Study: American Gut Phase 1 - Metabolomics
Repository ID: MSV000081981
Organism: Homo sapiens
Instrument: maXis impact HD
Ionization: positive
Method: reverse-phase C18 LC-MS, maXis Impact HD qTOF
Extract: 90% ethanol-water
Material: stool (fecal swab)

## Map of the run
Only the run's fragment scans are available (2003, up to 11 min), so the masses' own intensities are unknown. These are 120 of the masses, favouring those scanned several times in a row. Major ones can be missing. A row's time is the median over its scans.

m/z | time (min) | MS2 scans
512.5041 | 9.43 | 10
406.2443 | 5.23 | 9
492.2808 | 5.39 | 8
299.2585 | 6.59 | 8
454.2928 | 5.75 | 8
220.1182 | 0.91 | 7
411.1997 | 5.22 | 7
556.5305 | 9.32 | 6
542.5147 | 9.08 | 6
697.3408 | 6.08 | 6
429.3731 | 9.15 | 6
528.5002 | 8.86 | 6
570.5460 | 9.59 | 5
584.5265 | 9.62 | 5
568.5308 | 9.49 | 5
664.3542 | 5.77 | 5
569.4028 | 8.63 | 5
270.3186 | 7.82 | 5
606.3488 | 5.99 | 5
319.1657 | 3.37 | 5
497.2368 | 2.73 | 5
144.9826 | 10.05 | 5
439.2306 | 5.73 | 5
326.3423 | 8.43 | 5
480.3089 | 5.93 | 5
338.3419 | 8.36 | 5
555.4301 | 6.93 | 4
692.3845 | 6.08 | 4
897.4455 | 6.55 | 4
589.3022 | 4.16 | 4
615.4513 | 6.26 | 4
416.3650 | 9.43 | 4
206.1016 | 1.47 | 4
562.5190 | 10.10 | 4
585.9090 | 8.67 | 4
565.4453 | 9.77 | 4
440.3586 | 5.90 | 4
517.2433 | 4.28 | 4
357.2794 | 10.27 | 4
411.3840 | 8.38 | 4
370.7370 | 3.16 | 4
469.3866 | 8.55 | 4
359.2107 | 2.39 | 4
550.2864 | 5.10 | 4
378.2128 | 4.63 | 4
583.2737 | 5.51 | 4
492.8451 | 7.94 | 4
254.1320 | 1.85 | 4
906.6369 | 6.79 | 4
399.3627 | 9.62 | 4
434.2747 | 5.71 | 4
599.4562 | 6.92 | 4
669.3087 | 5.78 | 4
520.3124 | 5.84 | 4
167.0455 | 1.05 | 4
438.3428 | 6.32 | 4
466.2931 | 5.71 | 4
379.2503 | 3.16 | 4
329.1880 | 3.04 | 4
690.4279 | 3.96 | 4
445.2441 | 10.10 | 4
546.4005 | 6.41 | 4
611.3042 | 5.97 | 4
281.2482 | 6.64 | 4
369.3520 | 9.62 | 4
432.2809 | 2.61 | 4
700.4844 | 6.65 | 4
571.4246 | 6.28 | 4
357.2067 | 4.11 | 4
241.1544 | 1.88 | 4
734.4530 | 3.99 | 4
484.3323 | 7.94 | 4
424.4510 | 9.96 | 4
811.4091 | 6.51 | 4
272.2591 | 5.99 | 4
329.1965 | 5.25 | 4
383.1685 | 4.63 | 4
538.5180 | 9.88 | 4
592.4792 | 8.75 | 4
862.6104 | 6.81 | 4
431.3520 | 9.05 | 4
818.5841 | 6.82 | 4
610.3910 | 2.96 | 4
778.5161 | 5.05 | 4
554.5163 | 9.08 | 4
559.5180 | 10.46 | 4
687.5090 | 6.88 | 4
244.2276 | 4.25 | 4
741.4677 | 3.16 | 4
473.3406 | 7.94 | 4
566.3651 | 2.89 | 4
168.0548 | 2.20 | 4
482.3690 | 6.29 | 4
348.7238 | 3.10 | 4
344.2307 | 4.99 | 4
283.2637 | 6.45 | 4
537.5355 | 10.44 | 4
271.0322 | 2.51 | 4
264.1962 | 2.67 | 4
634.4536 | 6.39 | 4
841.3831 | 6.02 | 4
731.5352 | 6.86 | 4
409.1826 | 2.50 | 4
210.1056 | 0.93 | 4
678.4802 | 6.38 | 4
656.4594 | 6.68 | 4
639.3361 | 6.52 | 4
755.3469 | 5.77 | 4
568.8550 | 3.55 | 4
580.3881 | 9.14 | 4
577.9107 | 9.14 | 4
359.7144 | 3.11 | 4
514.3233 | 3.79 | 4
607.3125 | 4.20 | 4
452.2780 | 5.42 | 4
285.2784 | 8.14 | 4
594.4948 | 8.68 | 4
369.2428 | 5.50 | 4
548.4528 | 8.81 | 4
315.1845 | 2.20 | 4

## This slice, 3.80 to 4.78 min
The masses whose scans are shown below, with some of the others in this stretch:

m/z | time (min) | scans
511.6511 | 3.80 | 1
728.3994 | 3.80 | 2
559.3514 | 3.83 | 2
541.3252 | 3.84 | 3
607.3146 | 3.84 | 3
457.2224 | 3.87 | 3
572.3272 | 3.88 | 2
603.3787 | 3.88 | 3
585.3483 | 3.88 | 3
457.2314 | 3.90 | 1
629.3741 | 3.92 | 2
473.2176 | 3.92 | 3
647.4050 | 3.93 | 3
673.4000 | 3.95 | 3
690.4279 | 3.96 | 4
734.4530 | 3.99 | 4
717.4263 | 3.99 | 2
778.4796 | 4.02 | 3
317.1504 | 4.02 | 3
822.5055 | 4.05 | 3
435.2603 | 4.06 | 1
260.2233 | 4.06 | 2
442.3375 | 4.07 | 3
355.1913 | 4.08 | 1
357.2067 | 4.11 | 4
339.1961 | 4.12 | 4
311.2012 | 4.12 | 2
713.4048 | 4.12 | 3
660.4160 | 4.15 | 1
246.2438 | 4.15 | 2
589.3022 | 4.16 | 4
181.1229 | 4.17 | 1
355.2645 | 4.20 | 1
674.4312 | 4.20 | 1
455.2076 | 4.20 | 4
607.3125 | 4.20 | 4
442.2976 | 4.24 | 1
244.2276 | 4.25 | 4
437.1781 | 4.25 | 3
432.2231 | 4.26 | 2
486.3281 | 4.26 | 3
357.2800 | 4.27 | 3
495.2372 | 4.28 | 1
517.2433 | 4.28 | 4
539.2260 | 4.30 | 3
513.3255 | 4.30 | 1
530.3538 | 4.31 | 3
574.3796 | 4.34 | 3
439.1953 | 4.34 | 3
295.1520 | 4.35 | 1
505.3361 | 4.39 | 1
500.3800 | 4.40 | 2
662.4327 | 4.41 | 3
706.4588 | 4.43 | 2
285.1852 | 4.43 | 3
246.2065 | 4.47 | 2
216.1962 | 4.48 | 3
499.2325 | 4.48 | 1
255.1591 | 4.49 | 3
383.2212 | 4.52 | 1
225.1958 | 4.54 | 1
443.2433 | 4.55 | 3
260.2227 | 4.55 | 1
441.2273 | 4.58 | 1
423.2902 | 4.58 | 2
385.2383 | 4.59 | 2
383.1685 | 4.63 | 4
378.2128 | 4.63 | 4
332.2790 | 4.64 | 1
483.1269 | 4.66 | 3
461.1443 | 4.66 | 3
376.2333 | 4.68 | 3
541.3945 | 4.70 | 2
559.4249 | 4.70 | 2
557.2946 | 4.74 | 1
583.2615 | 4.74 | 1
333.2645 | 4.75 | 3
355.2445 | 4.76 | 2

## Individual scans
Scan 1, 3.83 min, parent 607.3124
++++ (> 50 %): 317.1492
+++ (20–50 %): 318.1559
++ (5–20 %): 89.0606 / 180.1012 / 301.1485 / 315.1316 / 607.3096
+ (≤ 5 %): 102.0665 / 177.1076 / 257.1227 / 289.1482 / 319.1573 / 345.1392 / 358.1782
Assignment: Best ion formula, uncertain: C33H43N4O7+. This scan alone may not settle the call. Estimated probability 0.71.

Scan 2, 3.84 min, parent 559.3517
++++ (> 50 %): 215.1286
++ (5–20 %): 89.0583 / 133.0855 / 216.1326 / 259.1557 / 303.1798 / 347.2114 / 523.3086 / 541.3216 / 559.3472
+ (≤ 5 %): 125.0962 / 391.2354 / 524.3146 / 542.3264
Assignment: Tentative formulas, best first: C27H51N4O6S+, score 0.17.

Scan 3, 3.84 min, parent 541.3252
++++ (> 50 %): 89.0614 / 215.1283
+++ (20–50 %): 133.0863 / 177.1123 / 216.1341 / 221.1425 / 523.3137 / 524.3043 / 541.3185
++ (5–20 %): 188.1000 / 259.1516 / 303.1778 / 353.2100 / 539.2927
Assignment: Neutral losses: H2O to 523.3137. Best ion formula, uncertain: C25H49O12+. This scan alone may not settle the call.

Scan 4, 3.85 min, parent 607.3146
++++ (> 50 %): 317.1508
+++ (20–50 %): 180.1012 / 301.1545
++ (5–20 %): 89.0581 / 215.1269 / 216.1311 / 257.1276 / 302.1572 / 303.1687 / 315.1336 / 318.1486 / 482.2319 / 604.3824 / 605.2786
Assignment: C33H43N4O7+; most likely C33H42N4O7 as [M+H]+. No structure assigned. Estimated probability 0.79. Class: Tetrapyrroles and derivatives. This scan alone may not settle the call.

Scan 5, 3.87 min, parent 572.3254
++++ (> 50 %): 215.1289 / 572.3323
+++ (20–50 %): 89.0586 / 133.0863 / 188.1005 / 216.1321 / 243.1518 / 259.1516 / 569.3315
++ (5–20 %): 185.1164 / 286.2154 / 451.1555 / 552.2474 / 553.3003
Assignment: Small ions: 133.0863 C6H13O3+, 89.0586 C4H9O2+. Commonly read as 133.0863 (polyethylene glycol unit), 89.0586 (polyethylene glycol unit), though other structures fit.

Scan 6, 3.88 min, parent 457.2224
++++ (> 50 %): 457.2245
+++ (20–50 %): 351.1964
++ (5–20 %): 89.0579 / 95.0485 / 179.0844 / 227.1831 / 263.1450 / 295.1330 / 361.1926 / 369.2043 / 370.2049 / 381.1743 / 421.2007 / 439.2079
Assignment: Neutral losses: 2 H2O to 421.2007. Peaks explained: 369.2043 C23H29O4+, 351.1964 C23H27O3+, 95.0485 C6H7O+. Best ion formula, uncertain: C26H33O7+.

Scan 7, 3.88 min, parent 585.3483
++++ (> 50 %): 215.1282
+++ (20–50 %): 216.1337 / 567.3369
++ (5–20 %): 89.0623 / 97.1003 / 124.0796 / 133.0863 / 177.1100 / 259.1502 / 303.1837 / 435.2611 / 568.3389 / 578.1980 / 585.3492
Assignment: Neutral losses: H2O to 567.3369. Best ion formula, uncertain: C27H53O13+. This scan alone may not settle the call. Estimated probability 0.73.
Possible structures for C27H52O13 [M+H]+ (probability): C#CCOCCOCCOCCOCCOCCOCCOCCOCCOCCOCCOCCOCCO, p=0.24; other, p=0.76

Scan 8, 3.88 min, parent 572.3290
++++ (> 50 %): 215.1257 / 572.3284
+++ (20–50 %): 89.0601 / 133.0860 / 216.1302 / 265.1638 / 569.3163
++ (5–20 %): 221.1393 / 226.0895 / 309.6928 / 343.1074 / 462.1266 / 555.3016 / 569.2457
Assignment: Neutral losses: NH3 to 555.3016. Small ions: 133.0860 C6H13O3+, 89.0601 C4H9O2+. Commonly read as 133.0860 (polyethylene glycol unit), 89.0601 (polyethylene glycol unit), though other structures fit.

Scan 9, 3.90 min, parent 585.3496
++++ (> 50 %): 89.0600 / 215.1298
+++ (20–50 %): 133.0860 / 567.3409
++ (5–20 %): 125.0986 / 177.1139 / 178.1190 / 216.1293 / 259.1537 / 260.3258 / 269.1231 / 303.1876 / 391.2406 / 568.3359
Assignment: Best ion formula, uncertain: C27H53O13+. This scan alone may not settle the call.

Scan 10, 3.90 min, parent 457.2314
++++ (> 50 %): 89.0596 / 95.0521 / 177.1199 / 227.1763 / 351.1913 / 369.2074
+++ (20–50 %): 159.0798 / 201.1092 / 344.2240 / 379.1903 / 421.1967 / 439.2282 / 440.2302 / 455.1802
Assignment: Small ions: 89.0596 C4H9O2+. Commonly read as 89.0596 (polyethylene glycol unit), though other structures fit.

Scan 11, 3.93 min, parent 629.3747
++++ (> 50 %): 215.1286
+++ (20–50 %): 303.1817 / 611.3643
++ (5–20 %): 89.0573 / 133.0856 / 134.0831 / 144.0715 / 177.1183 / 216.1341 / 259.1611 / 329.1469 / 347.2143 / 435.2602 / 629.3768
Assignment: Neutral losses: H2O to 611.3643. Best ion formula, uncertain: C29H57O14+. This scan alone may not settle the call. Estimated probability 0.73.
Possible structures for C29H56O14 [M+H]+ (probability): C#CCOCCOCCOCCOCCOCCOCCOCCOCCOCCOCCOCCOCCOCCO, p=0.24; other, p=0.76

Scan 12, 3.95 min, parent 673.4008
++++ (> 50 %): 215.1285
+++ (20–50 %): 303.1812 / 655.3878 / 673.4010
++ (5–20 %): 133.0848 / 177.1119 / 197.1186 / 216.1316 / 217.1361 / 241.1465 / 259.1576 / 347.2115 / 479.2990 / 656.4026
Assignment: Neutral losses: H2O to 655.3878. Best ion formula, uncertain: C31H61O15+. This scan alone may not settle the call. Estimated probability 0.74.

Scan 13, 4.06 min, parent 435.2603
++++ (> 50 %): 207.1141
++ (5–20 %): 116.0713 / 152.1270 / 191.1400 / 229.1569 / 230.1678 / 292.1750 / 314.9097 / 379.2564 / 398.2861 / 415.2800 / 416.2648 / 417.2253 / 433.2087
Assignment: Best ion formula, uncertain: C22H35N4O5+. This scan alone may not settle the call.

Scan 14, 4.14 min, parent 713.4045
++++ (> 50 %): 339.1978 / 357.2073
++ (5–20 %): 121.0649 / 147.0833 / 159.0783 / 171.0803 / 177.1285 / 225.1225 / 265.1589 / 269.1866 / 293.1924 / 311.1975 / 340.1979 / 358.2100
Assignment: Best ion formula, uncertain: C44H57O8+. This ion alone may not settle the call.

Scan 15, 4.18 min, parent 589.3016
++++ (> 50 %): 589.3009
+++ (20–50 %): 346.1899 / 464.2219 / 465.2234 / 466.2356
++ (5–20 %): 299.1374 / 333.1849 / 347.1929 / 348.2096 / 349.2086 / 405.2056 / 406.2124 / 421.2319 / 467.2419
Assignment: Fragments: 465.2234 C28H33O6+, 464.2219 C31H30NO3+, 346.1899 C22H24N3O+, 333.1849 C23H25O2+. C33H41N4O6+; most likely C33H40N4O6 as [M+H]+. No structure assigned. Estimated probability 0.83. Class: Tetrapyrroles and derivatives.
Possible structures for C33H40N4O6 [M+H]+ (probability): CC=C1C(=CC2=NC(=Cc3[nH]c(CC4NC(=O)C(CC)=C4C)c(C)c3CCC(=O)O)C(CCC(=O)O)=C2C)NC(=O)C1C (in silico), p=0.13; other, p=0.87

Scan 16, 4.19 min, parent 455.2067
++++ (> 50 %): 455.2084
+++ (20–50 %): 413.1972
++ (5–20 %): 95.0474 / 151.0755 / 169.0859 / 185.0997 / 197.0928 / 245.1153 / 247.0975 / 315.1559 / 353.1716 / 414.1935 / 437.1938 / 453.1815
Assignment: Neutral losses: H2O to 437.1938, C2H2O to 413.1972. Best ion formula, uncertain: C26H31O7+. This scan alone may not settle the call.

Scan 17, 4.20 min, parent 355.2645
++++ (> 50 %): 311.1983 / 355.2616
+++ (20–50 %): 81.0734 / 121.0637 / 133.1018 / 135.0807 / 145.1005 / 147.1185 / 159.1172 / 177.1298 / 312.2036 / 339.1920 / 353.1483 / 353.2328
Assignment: Assigned ions: 311.1983 C21H27O2+, 159.1172 C12H15+, 145.1005 C11H13+, 135.0807 C9H11O+, 133.1018 C10H13+, 121.0637 C8H9O+. Best ion formula, uncertain: C24H35O2+. Much of the strong signal is not assigned to this ion.

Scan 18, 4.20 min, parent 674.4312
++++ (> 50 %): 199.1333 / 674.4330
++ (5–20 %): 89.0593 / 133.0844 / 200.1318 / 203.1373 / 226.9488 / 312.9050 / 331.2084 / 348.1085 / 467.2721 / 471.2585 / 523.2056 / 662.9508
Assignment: C31H64NO14+; most likely C31H60O14 as [M+NH4]+. No structure assigned. This scan alone may not settle the call. Estimated probability 0.71.

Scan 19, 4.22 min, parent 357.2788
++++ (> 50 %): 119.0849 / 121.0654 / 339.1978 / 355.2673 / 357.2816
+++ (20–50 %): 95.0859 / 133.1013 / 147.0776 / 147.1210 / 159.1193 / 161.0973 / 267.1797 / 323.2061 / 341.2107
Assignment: Small ions: 133.1013 C10H13+, 121.0654 C8H9O+, 119.0849 C9H11+, 95.0859 C7H11+.

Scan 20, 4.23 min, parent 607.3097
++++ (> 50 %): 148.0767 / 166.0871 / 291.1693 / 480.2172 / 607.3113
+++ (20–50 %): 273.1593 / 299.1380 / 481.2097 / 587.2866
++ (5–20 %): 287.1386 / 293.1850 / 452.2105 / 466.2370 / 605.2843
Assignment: Best ion formula, uncertain: C33H43N4O7+. This scan alone may not settle the call. Estimated probability 0.79.

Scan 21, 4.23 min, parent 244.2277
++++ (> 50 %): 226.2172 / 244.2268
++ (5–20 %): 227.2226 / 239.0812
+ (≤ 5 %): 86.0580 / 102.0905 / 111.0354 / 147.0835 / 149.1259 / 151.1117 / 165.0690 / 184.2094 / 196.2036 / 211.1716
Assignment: Neutral losses: H2O to 226.2172. C14H30NO2+; most likely C14H29NO2 as [M+H]+. No structure assigned. This scan alone may not settle the call. Estimated probability 0.77.
Possible structures for C14H29NO2 [M+H]+ (probability): 3-dehydrotetradecasphinganine, CCCCCCCCCCCC(=O)C(N)CO, p=0.08; CCCCCCC(O)CCCN1CCOCC1 (in silico), p=0.03; other, p=0.89

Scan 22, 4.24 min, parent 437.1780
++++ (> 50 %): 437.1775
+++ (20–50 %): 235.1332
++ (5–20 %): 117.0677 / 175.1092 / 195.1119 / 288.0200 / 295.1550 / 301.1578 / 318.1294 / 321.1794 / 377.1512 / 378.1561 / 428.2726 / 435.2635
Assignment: Best ion formula, uncertain: C20H30NaO9+. This scan alone may not settle the call.

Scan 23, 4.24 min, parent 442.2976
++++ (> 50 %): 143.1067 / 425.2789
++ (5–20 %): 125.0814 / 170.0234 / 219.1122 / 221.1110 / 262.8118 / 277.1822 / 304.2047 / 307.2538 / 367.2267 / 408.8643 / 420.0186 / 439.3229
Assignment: Small ions: 143.1067 C8H15O2+, 125.0814 C5H9N4+.

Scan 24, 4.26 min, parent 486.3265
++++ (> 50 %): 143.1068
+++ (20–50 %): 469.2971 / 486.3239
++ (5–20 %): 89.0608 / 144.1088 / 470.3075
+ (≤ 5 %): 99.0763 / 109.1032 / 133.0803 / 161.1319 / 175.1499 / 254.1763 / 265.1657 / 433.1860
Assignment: Neutral losses: NH3 to 469.2971. Best ion formula, uncertain: C22H48NO10+. This ion alone may not settle the call. Estimated probability 0.73.

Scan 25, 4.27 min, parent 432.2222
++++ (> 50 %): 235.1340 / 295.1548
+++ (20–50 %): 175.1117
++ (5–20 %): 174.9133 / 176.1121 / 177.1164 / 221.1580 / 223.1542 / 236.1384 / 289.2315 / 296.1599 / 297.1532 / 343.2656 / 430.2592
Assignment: Fragment formulas: 297.1532 C12H25O8+, 295.1548 C16H23O5+, 223.1542 C10H23O5+, 175.1117 C12H15O+. Composition C20H34NO9+; not identified further. Estimated probability 1.00.

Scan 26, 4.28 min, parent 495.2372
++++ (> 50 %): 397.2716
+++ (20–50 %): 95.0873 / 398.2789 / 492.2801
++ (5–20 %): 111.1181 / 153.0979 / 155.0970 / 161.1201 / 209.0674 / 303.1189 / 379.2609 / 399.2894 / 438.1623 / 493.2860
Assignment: Best ion formula, uncertain: C24H40NaO7S+. This scan alone may not settle the call.

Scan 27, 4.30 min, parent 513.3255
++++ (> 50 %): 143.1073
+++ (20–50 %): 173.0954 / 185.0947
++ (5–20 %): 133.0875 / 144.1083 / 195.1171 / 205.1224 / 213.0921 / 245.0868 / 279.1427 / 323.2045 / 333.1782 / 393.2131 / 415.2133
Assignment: Best ion formula, uncertain: C24H49O11+. This scan alone may not settle the call.

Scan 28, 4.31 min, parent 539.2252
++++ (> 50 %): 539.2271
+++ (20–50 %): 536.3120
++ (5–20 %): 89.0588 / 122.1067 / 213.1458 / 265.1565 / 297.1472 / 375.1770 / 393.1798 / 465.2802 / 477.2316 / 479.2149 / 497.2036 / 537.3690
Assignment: Best ion formula, uncertain: C28H36NaO9+. This scan alone may not settle the call.

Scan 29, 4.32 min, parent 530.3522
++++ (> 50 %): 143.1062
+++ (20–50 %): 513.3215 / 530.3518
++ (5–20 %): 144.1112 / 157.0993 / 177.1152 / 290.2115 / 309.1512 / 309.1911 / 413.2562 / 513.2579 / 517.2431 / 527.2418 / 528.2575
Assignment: Tentatively CCCCCC(=O)OCCOCCOCCOCCOCCOCCOCCOCCOCCO (C24H48O11, [M+NH4]+). This scan alone may not settle the call. Estimated probability 0.67.
Possible structures for C24H48O11 [M+NH4]+ (probability): CCCCCC(=O)OCCOCCOCCOCCOCCOCCOCCOCCOCCO, p=0.67; other, p=0.33

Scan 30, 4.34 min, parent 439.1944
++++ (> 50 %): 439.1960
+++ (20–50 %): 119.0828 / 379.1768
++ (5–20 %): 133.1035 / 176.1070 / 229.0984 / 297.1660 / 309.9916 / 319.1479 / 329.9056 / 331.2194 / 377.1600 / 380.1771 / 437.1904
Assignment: No confident match or formula.

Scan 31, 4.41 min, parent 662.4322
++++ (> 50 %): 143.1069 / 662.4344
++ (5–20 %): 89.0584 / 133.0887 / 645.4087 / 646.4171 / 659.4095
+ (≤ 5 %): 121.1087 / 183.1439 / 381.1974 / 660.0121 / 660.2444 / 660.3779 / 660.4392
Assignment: Composition C30H64NO14+; not identified further. Estimated probability 0.92.

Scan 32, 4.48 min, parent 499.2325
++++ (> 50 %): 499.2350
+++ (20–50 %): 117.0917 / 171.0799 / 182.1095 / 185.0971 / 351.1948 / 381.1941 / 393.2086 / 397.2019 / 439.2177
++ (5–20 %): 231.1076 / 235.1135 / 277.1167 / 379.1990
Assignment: Best ion formula, uncertain: C28H35O8+. This scan alone may not settle the call.

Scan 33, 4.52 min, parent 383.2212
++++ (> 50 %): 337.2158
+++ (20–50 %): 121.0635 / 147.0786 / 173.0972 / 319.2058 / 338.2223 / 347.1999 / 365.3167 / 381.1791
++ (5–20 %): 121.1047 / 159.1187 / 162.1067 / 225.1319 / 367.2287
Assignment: Composition C24H31O4+; not identified further. Estimated probability 0.96.

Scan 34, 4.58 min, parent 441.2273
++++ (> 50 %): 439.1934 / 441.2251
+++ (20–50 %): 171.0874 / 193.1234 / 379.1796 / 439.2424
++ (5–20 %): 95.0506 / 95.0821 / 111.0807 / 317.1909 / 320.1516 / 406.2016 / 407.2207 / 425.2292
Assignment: Small ions: 111.0807 C7H11O+.

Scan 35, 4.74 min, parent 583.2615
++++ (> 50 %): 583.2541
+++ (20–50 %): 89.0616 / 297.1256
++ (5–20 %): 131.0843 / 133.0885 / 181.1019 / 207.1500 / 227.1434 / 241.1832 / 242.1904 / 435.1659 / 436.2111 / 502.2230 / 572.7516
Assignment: Unassigned.

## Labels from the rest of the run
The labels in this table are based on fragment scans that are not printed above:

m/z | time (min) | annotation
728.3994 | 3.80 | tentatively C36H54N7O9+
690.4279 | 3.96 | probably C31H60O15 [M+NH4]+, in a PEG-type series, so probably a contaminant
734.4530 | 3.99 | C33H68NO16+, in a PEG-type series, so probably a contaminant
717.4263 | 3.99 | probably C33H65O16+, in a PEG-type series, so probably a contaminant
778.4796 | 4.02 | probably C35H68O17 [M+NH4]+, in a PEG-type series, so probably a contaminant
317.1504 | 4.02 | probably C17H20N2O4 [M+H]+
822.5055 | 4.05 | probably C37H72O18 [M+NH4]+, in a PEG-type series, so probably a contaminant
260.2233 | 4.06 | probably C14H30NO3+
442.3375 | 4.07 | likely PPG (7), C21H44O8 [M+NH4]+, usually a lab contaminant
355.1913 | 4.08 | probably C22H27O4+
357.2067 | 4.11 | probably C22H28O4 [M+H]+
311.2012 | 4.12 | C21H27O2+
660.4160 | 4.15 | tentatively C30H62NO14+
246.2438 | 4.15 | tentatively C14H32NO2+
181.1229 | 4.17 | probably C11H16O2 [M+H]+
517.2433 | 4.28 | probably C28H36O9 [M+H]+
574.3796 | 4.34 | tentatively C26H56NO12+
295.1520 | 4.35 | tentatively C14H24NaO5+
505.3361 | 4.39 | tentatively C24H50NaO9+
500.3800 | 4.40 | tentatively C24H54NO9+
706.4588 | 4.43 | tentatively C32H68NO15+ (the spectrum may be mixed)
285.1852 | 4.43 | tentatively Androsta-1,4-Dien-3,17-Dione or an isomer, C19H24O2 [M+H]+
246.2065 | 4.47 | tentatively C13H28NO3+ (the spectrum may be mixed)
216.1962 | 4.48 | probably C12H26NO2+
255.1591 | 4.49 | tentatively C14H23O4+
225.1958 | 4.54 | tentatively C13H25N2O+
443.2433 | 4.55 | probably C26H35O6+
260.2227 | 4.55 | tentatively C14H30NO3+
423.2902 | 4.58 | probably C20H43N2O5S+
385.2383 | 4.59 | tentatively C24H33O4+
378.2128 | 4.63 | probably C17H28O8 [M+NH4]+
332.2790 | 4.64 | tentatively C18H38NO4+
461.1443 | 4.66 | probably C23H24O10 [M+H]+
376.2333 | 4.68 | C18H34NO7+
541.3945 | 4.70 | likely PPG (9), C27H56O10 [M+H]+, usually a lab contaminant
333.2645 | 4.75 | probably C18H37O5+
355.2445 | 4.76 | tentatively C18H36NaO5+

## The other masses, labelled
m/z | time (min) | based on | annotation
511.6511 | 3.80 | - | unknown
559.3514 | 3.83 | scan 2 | unknown
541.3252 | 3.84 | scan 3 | tentatively C25H49O12+, in a PEG-type series, so probably a contaminant
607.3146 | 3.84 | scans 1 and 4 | probably C33H42N4O7 [M+H]+
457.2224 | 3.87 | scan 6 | tentatively C26H33O7+
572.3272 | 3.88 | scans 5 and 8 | unknown
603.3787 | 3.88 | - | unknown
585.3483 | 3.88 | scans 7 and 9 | tentatively C27H53O13+, in a PEG-type series, so probably a contaminant
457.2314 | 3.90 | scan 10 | unknown
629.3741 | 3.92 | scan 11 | tentatively C29H57O14+, in a PEG-type series, so probably a contaminant
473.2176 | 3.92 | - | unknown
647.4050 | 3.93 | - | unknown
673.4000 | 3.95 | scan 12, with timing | probably [M+H]+ of the molecule that gives 690.4279 (C31H60O15), in a PEG-type series, so probably a contaminant
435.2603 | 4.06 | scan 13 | tentatively C22H35N4O5+
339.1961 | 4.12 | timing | probably [M+H-H2O]+ of the molecule that gives 357.2067 (C22H28O4)
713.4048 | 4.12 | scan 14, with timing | probably [2M+H]+ of the molecule that gives 357.2067 (C22H28O4)
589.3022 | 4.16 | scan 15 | probably C33H40N4O6 [M+H]+
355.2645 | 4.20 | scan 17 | tentatively C24H35O2+ (the spectrum may be mixed)
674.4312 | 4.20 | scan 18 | probably C31H60O14 [M+NH4]+
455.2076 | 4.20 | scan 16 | tentatively C26H31O7+
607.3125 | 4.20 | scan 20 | tentatively C33H43N4O7+
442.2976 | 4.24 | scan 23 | unknown
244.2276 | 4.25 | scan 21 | probably C14H29NO2 [M+H]+
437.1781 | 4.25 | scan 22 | tentatively C20H30NaO9+
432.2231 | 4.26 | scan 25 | C20H34NO9+
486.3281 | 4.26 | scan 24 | tentatively C22H48NO10+
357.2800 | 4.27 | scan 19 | unknown
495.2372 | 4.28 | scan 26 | tentatively C24H40NaO7S+
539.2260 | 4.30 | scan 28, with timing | probably [M+Na]+ of the molecule that gives 517.2433 (C28H36O9)
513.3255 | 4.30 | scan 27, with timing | probably [M+H]+ of the molecule that gives 530.3538 (tentatively CCCCCC(=O)OCCOCCOCCOCCOCCOCCOCCOCCOCCO), usually a lab contaminant
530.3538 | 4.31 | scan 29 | tentatively CCCCCC(=O)OCCOCCOCCOCCOCCOCCOCCOCCOCCO, C24H48O11 [M+NH4]+, usually a lab contaminant
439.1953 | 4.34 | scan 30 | unknown
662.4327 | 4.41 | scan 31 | C30H64NO14+
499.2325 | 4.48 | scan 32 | tentatively C28H35O8+
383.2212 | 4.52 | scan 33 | C24H31O4+
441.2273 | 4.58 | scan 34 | unknown
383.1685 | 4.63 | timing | probably [M+Na]+ of the molecule that gives 378.2128 (C17H28O8)
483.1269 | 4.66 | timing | probably [M+Na]+ of the molecule that gives 461.1443 (C23H24O10)
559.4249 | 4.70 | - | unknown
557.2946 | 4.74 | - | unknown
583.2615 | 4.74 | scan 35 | unknown

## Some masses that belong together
- At 3.96 min, 2 masses probably come from one molecule, C31H60O15, in a PEG-type series, so probably a contaminant: 690.4279 [M+NH4]+ and 673.4000 [M+H]+.
- At 4.11 min, 3 masses probably come from one molecule, C22H28O4: 357.2067 [M+H]+, 339.1961 [M+H-H2O]+ and 713.4048 [2M+H]+.
- At 4.28 min, 2 masses probably come from one molecule, C28H36O9: 517.2433 [M+H]+ and 539.2260 [M+Na]+.
- At 4.31 min, 2 masses probably come from one molecule, tentatively CCCCCC(=O)OCCOCCOCCOCCOCCOCCOCCOCCOCCO (C24H48O11), usually a lab contaminant: 530.3538 [M+NH4]+ and 513.3255 [M+H]+.
- At 4.63 min, 2 masses probably come from one molecule, C17H28O8: 378.2128 [M+NH4]+ and 383.1685 [M+Na]+.
- At 4.66 min, 2 masses probably come from one molecule, C23H24O10: 461.1443 [M+H]+ and 483.1269 [M+Na]+.